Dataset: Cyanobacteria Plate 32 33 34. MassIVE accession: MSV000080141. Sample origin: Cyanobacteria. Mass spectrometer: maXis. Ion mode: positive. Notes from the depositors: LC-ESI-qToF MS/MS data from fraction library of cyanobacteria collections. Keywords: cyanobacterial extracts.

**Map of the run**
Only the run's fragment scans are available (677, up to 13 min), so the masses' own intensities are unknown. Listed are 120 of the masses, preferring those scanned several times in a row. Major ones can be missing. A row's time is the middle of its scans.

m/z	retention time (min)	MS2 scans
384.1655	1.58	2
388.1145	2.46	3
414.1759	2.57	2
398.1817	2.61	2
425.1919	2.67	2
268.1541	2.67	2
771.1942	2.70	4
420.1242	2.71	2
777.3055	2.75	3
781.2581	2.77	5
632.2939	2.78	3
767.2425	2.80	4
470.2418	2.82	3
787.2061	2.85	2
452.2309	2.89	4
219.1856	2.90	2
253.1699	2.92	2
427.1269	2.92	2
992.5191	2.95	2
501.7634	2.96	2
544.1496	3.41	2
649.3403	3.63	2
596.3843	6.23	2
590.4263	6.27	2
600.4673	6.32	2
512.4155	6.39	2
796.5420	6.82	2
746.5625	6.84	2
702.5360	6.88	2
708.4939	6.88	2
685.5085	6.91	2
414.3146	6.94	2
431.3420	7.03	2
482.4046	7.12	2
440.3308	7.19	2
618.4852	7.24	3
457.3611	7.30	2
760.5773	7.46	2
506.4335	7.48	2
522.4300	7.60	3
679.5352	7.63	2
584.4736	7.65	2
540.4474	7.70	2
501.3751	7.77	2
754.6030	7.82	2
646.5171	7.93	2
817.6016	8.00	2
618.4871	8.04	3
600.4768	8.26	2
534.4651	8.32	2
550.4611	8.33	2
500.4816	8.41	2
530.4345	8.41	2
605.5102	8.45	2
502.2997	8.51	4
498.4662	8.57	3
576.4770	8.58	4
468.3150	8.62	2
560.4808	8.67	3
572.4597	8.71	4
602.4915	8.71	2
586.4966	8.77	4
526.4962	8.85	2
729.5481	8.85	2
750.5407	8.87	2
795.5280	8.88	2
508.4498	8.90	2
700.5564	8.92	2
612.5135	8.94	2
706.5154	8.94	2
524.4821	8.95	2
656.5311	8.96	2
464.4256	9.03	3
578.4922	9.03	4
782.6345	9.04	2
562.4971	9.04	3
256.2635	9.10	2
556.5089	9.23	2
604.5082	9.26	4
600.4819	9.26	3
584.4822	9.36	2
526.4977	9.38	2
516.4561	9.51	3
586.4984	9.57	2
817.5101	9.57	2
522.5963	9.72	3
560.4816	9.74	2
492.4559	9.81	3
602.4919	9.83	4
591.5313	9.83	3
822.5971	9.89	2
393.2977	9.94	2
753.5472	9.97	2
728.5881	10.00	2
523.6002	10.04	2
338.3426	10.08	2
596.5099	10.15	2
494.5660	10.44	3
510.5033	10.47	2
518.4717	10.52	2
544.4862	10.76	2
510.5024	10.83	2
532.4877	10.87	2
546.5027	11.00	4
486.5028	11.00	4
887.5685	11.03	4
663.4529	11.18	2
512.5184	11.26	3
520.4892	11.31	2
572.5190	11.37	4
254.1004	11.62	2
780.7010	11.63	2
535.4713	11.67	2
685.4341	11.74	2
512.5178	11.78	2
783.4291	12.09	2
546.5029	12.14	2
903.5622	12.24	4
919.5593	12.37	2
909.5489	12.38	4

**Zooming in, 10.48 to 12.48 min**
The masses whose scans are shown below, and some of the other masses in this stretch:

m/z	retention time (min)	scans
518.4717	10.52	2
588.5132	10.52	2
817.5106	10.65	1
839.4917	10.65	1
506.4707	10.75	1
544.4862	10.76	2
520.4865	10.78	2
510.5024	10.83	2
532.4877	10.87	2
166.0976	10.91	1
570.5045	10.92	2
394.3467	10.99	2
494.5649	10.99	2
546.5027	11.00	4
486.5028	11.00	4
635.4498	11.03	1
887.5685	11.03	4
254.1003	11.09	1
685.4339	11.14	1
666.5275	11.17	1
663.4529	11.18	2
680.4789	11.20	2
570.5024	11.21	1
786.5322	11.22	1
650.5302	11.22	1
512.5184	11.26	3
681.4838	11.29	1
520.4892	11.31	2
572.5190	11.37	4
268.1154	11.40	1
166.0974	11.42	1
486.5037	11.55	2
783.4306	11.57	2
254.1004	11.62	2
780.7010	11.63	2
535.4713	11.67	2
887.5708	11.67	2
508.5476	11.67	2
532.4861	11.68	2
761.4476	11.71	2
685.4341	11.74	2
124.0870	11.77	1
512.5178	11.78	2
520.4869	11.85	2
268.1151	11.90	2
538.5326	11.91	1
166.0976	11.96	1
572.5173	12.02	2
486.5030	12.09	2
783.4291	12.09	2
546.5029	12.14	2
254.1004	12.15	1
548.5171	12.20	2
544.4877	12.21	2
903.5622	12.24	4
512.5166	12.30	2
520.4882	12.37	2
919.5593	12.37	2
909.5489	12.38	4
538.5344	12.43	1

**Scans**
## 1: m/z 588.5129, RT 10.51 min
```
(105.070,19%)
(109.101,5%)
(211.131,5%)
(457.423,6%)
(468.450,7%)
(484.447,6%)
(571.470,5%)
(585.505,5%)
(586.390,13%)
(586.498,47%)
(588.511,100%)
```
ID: By mass alone: 109.101 C8H13+, 105.070 C8H9+. Formula candidates: C34H71NO4P+ 0.13.

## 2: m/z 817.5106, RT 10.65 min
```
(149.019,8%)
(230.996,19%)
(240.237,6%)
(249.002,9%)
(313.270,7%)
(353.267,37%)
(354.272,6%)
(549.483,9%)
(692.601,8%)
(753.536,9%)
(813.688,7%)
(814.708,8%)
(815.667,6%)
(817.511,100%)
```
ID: Ion formula probably C46H73O12+. Another ion of the same compound would help confirm this.

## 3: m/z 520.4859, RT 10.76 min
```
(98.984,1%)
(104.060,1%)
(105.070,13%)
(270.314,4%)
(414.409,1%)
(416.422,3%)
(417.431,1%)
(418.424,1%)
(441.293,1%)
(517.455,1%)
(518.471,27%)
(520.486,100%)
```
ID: By mass alone: 105.070 C8H9+. Formula candidates: C37H62N+ 0.32; C32H62N3O2+ 0.14.

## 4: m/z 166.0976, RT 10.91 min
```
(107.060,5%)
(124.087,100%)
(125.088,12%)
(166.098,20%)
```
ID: Ion C8H12N3O+, likely [M+H]+ of C8H11N3O; structure open.
Possible structures for C8H11N3O [M+H]+ (probability): 0.07 CC(=O)Nc1cc(C)cc(N)n1 (in silico) | 0.06 CC(=O)Nc1nc(N)ccc1C (in silico) | 0.05 CC(=O)Nc1ccc(C)c(N)n1 (in silico) | 0.82 something else
Fragment ions: m/z 166.098 precursor | m/z 124.087 C6H10N3+ (C2H2O lost) | m/z 107.060 C6H7N2+ (C2H5NO lost)

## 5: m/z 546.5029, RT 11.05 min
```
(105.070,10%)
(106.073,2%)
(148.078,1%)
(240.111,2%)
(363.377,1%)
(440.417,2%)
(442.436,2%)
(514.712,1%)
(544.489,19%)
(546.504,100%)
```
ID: By mass alone: 105.070 C8H9+. Formula candidates: C39H64N+ 0.46.

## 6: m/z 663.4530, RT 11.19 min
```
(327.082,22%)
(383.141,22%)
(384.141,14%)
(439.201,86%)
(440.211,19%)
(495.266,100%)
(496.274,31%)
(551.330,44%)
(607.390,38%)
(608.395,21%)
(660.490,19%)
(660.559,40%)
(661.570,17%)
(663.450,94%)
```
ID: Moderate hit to Tris(2,4-di-tert-butylphenyl)phosphate, CC(C)(C)c1ccc(OP(=O)(Oc2ccc(C(C)(C)C)cc2C(C)(C)C)Oc2ccc(C(C)(C)C)cc2C(C)(C)C)c(C(C)(C)C)c1; C42H63O4P as [M+H]+. The formula is firmer than the structure.
Fragment ions: m/z 663.450 precursor | m/z 608.395 C38H57O4P+• | m/z 607.390 C38H56O4P+ (C4H8 lost) | m/z 551.330 C34H48O4P+ | m/z 496.274 C30H41O4P+• | m/z 495.266 C30H40O4P+ | m/z 440.211 C26H33O4P+• | m/z 439.201 C26H32O4P+ | m/z 383.141 C22H24O4P+

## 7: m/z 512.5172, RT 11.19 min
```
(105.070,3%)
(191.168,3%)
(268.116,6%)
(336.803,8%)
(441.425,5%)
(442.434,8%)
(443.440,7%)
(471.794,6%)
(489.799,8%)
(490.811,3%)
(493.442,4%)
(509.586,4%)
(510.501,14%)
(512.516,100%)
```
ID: Likely inorganic or metal-containing ion. This scan alone may not settle the call.

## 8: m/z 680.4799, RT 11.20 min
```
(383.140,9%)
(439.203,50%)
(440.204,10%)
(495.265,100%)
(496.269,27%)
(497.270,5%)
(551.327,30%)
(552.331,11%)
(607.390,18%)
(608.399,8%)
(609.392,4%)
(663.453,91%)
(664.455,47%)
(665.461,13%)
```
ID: Appears at about the same time as scan 6, and the two masses fit one molecule, C42H63O4P, as [M+H]+ there and [M+NH4]+ here. [M+NH4]+ of C42H63O4P, probably Tris(2,4-di-tert-butylphenyl)phosphate, CC(C)(C)c1ccc(OP(=O)(Oc2ccc(C(C)(C)C)cc2C(C)(C)C)Oc2ccc(C(C)(C)C)cc2C(C)(C)C)c(C(C)(C)C)c1.
Possible structures for C42H63O4P [M+NH4]+ (probability): 0.84 Tris(2,4-di-tert-butylphenyl)phosphate, CC(C)(C)c1ccc(OP(=O)(Oc2ccc(C(C)(C)C)cc2C(C)(C)C)Oc2ccc(C(C)(C)C)cc2C(C)(C)C)c(C(C)(C)C)c1 | 0.16 something else
Fragment ions: m/z 663.453 C42H64O4P+ (NH3 lost) | m/z 607.390 C38H56O4P+ (C4H11N lost) | m/z 551.327 C34H48O4P+ | m/z 495.265 C30H40O4P+ | m/z 439.203 C26H32O4P+ | m/z 383.140 C22H24O4P+

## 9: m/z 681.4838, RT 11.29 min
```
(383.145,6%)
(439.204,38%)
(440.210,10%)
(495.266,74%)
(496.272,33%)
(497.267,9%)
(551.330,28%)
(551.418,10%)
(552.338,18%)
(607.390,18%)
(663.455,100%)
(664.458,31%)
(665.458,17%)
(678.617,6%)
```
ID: [M+NH4]+ of C42H63O4P, probably Tris(2,4-di-tert-butylphenyl)phosphate, CC(C)(C)c1ccc(OP(=O)(Oc2ccc(C(C)(C)C)cc2C(C)(C)C)Oc2ccc(C(C)(C)C)cc2C(C)(C)C)c(C(C)(C)C)c1. Class: Organic phosphoric acids and derivatives. What was isolated is the M+1 isotope of that ion.

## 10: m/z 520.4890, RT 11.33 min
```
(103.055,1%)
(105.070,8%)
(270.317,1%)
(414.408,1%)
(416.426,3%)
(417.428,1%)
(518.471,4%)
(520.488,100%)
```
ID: Formula candidates: C37H62N+ 0.77. If right, neutral C37H61N, [M+H]+. Assuming C37H62N+: fragments: 416.426 C29H54N+, 414.408 C29H52N+, 270.317 C18H40N+, 105.070 C8H9+, 103.055 C8H7+.

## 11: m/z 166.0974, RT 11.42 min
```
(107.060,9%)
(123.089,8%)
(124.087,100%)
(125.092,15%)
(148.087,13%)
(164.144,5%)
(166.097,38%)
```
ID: Ion C8H12N3O+, likely [M+H]+ of C8H11N3O; structure open.
Fragment ions: m/z 166.097 precursor | m/z 148.087 C8H10N3+ (H2O lost) | m/z 124.087 C6H10N3+ (C2H2O lost) | m/z 107.060 C6H7N2+ (C2H5NO lost)

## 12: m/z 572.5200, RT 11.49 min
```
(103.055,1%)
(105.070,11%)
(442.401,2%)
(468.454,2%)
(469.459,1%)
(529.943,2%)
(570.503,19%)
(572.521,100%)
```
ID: By mass alone: 105.070 C8H9+, 103.055 C8H7+.

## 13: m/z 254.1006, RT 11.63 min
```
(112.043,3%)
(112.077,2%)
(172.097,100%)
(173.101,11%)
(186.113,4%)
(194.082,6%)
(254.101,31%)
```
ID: Ion C10H17NNaO5+, likely [M+Na]+ of C10H17NO5; structure open.
Possible structures for C10H17NO5 [M+Na]+ (probability): 0.42 2-[acetyl(2-acetyloxyethyl)amino]ethyl acetate, CC(=O)OCCN(CCOC(C)=O)C(C)=O | 0.04 (2-acetamido-3-acetyloxybutyl) acetate, CC(=O)NC(COC(C)=O)C(C)OC(C)=O | 0.03 CC(=O)OCC(COC(C)=O)N(C)C(C)=O (in silico) | 0.51 something else
Fragment ions: m/z 254.101 precursor | m/z 194.082 C10H12NO3+ | m/z 186.113 C9H16NO3+ (CHNaO2 lost) | m/z 172.097 C8H14NO3+ (C2H3NaO2 lost)

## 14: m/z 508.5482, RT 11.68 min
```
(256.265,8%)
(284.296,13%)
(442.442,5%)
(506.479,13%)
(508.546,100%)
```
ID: Ion formula probably C34H70NO+. This scan alone may not settle the call.
Possible structures for C34H69NO [M+H]+ (probability): 0.24 N-octadecylhexadecanamide, CCCCCCCCCCCCCCCCCCNC(=O)CCCCCCCCCCCCCCC | 0.07 N-hexadecyloctadecanamide, CCCCCCCCCCCCCCCCCC(=O)NCCCCCCCCCCCCCCCC | 0.69 something else
Fragment ions: m/z 508.546 precursor | m/z 284.296 C18H38NO+ | m/z 256.265 C16H34NO+

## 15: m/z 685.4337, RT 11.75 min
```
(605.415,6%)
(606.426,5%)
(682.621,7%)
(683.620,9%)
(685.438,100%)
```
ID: Ion formula probably C42H63NaO4P+. Another ion of the same compound would help confirm this.

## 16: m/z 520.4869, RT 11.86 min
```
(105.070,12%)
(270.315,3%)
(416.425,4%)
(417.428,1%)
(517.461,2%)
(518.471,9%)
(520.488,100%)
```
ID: Formula candidates: C37H62N+ 0.61. If right, neutral C37H61N, [M+H]+. Assuming C37H62N+: fragments: 416.425 C29H54N+, 270.315 C18H40N+, 105.070 C8H9+.

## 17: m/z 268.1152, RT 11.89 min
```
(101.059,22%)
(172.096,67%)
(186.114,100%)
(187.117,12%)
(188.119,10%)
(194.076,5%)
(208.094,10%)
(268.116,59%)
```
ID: Ion C11H19NNaO5+, likely [M+Na]+ of C11H19NO5; structure open.
Possible structures for C11H19NO5 [M+Na]+ (probability): 0.11 CCC(=O)OCCN(CCOC(C)=O)C(C)=O (in silico) | 0.09 2-[formyl(2-propanoyloxyethyl)amino]ethyl propanoate, CCC(=O)OCCN(C=O)CCOC(=O)CC | 0.80 something else
Fragment ions: m/z 268.116 precursor | m/z 208.094 C9H15NNaO3+ (C2H4O2 lost) | m/z 186.114 C9H16NO3+ (C2H3NaO2 lost) | m/z 172.096 C8H14NO3+ (C3H5NaO2 lost) | m/z 101.059 C5H9O2+

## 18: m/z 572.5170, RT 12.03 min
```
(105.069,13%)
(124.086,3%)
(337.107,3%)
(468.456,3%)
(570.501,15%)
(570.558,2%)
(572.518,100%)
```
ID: By mass alone: 105.069 C8H9+. Formula candidates: C41H66N+ 0.17; C36H66N3O2+ 0.15.

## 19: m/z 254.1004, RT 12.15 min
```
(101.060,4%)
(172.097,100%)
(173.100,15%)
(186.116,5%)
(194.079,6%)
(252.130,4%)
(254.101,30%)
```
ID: Ion C10H17NNaO5+, likely [M+Na]+ of C10H17NO5; structure open.
Possible structures for C10H17NO5 [M+Na]+ (probability): 0.42 2-[acetyl(2-acetyloxyethyl)amino]ethyl acetate, CC(=O)OCCN(CCOC(C)=O)C(C)=O | 0.04 (2-acetamido-3-acetyloxybutyl) acetate, CC(=O)NC(COC(C)=O)C(C)OC(C)=O | 0.03 CC(=O)OCC(COC(C)=O)N(C)C(C)=O (in silico) | 0.51 something else
Fragment ions: m/z 254.101 precursor | m/z 194.079 C8H13NNaO3+ (C2H4O2 lost) | m/z 172.097 C8H14NO3+ (C2H3NaO2 lost) | m/z 101.060 C5H9O2+

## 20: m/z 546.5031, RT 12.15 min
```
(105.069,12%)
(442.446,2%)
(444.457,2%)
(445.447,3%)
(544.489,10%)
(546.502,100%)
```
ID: Formula candidates: C39H64N+ 0.58. Assuming C39H64N+: assigned ions: 444.457 C31H58N+, 105.069 C8H9+.

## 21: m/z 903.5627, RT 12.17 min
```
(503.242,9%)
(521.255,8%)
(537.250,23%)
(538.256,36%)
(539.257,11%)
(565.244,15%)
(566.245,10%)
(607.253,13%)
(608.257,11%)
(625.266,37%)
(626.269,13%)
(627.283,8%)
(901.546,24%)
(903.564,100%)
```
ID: Ion formula probably C55H75N4O7+. Class: Tetrapyrroles and derivatives.
Possible structures for C55H74N4O7 [M+H]+ (probability): 0.13 C=Cc1c(C)c2cc3nc(c4c5nc(cc6[nH]c(cc1[nH]2)c(C)c6CC)C(C)=C5C1(O)OOC41C(=O)OC)C(CCC(=O)OCC=C(C)CCCC(C)CCCC(C)CCCC(C)C)C3C | 0.09 C=Cc1c(C)c2cc3nc(c4c5nc(cc6[nH]c(cc1[nH]2)c(C)c6CC)C(C)=C5C(=O)OC4(O)C(=O)OC)C(CCC(=O)OCC=C(C)CCCC(C)CCCC(C)CCCC(C)C)C3C | 0.78 something else
Fragment ions: m/z 903.564 precursor | m/z 627.283 C35H39N4O7+ | m/z 625.266 C35H37N4O7+ | m/z 607.253 C35H35N4O6+ | m/z 566.245 C34H34N2O6+• | m/z 565.244 C33H33N4O5+ | m/z 537.250 C32H33N4O4+

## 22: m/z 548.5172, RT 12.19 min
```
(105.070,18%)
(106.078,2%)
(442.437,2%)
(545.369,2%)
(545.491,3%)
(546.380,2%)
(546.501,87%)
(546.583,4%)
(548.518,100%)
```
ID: Ion formula probably C34H71KNO+. Another ion of the same compound would help confirm this.

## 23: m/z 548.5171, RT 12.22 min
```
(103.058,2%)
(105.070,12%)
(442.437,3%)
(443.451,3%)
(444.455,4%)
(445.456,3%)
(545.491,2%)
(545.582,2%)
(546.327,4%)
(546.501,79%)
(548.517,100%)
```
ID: By mass alone: 105.070 C8H9+. Formula candidates: C39H66N+ 0.22; C34H66N3O2+ 0.08.

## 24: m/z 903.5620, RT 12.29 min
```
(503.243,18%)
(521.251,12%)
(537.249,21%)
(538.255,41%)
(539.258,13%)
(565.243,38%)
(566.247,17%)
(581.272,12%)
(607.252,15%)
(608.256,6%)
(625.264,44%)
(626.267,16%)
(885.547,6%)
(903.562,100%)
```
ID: Ion C55H75N4O7+, likely [M+H]+ of C55H74N4O7; structure open.
Possible structures for C55H74N4O7 [M+H]+ (probability): 0.53 C=Cc1c(C)c2cc3nc(c4c5nc(cc6[nH]c(cc1[nH]2)c(C)c6CC)C(C)=C5C(=O)OC4(O)C(=O)OC)C(CCC(=O)OCC=C(C)CCCC(C)CCCC(C)CCCC(C)C)C3C | 0.47 something else
Fragment ions: m/z 903.562 precursor | m/z 885.547 C55H73N4O6+ (H2O lost) | m/z 625.264 C35H37N4O7+ | m/z 607.252 C35H35N4O6+ | m/z 581.272 C34H37N4O5+ | m/z 565.243 C33H33N4O5+ | m/z 537.249 C32H33N4O4+

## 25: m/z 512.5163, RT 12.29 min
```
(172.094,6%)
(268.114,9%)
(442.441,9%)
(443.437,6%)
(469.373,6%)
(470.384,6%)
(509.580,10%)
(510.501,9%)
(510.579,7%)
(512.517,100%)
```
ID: Likely inorganic or metal-containing ion.

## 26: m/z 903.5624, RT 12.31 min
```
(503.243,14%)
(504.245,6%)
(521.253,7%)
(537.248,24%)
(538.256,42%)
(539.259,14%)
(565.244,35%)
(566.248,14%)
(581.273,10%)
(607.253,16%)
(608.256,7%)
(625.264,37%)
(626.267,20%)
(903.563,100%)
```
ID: Ion formula probably C55H75N4O7+. This scan alone may not settle the call.
Possible structures for C55H74N4O7 [M+H]+ (probability): 0.14 C=Cc1c(C)c2cc3nc(c4c5nc(cc6[nH]c(cc1[nH]2)c(C)c6CC)C(C)=C5C(=O)OC4(O)C(=O)OC)C(CCC(=O)OCC=C(C)CCCC(C)CCCC(C)CCCC(C)C)C3C | 0.86 something else
Fragment ions: m/z 903.563 precursor | m/z 625.264 C35H37N4O7+ | m/z 607.253 C35H35N4O6+ | m/z 581.273 C34H37N4O5+ | m/z 565.244 C33H33N4O5+ | m/z 537.248 C32H33N4O4+

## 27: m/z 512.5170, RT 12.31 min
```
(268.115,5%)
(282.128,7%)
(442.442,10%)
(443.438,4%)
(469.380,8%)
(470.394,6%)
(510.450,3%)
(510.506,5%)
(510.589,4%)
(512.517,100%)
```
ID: Likely inorganic or metal-containing ion. This scan alone may not settle the call.

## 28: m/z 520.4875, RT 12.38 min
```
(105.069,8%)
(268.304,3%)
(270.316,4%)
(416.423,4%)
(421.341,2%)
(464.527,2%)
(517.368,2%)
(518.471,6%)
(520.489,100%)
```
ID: Formula candidates: C37H62N+ 0.59. If right, neutral C37H61N, [M+H]+. Assuming C37H62N+: assigned ions: 416.423 C29H54N+, 270.316 C18H40N+, 105.069 C8H9+.

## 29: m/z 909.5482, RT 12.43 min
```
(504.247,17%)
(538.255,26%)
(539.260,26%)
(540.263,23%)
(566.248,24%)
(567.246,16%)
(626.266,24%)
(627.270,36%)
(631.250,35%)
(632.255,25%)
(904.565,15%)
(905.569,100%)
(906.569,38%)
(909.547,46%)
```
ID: Ion formula probably C55H74N4NaO6+. Another ion of the same compound would help confirm this.
Fragment ions: m/z 909.547 precursor | m/z 631.250 C35H36N4NaO6+ | m/z 626.266 C37H37N3NaO5+ | m/z 566.248 C33H37NNaO6+ | m/z 538.255 C32H37NNaO5+

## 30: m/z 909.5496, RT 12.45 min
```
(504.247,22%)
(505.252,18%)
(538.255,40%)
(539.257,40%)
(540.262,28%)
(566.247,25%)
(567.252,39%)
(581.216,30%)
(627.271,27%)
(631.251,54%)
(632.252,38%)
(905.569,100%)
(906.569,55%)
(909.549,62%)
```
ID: Ion formula probably C55H74N4NaO6+. Another ion of the same compound would help confirm this.
Fragment ions: m/z 909.549 precursor | m/z 581.216 C34H30N4NaO4+ | m/z 566.247 C31H35N4NaO5+•

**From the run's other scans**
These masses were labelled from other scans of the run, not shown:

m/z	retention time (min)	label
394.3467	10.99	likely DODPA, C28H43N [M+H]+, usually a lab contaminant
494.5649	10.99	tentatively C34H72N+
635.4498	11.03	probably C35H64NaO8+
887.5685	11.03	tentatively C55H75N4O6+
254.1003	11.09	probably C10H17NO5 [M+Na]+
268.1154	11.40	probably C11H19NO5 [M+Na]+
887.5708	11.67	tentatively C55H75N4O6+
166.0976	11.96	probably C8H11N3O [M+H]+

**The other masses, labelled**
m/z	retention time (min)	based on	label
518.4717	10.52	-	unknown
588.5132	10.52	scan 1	unknown
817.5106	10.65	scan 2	tentatively C46H73O12+
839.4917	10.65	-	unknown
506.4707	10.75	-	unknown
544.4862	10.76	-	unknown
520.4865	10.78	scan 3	unknown
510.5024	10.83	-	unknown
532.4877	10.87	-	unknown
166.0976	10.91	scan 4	probably C8H11N3O [M+H]+
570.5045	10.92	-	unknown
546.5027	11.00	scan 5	unknown
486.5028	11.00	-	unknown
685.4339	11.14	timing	probably [M+Na]+ of the molecule that gives 680.4789 (likely Tris(2,4-di-tert-butylphenyl)phosphate), usually a lab contaminant
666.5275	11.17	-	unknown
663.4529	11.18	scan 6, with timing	probably [M+H]+ of the molecule that gives 680.4789 (likely Tris(2,4-di-tert-butylphenyl)phosphate), usually a lab contaminant
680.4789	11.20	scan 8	likely Tris(2,4-di-tert-butylphenyl)phosphate, C42H63O4P [M+NH4]+, usually a lab contaminant
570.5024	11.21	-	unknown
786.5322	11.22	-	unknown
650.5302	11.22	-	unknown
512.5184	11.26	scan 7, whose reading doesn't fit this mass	unknown
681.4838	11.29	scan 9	perhaps an isotope peak of C42H67NO4P+
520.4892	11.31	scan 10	unknown
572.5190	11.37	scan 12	unknown
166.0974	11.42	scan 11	probably C8H11N3O [M+H]+
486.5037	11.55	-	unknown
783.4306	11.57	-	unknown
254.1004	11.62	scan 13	probably C10H17NO5 [M+Na]+
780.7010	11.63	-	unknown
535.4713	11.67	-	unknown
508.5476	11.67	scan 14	tentatively C34H70NO+
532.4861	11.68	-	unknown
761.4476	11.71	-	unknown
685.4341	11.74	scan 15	tentatively C42H63NaO4P+
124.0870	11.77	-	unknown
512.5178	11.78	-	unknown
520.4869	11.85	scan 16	unknown
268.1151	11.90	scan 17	probably C11H19NO5 [M+Na]+
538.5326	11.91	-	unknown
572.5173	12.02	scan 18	unknown
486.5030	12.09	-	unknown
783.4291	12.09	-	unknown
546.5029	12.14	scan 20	unknown
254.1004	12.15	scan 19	probably C10H17NO5 [M+Na]+
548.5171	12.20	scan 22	tentatively C34H71KNO+
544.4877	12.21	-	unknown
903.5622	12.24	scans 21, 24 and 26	probably C55H74N4O7 [M+H]+
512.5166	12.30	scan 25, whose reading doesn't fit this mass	unknown
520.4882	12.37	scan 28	unknown
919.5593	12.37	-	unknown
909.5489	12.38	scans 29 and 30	tentatively C55H74N4NaO6+
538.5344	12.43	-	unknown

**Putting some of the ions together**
- At 11.20 min, 3 masses probably come from one molecule, likely Tris(2,4-di-tert-butylphenyl)phosphate (C42H63O4P), usually a lab contaminant: 680.4789 [M+NH4]+, 663.4529 [M+H]+ and 685.4339 [M+Na]+.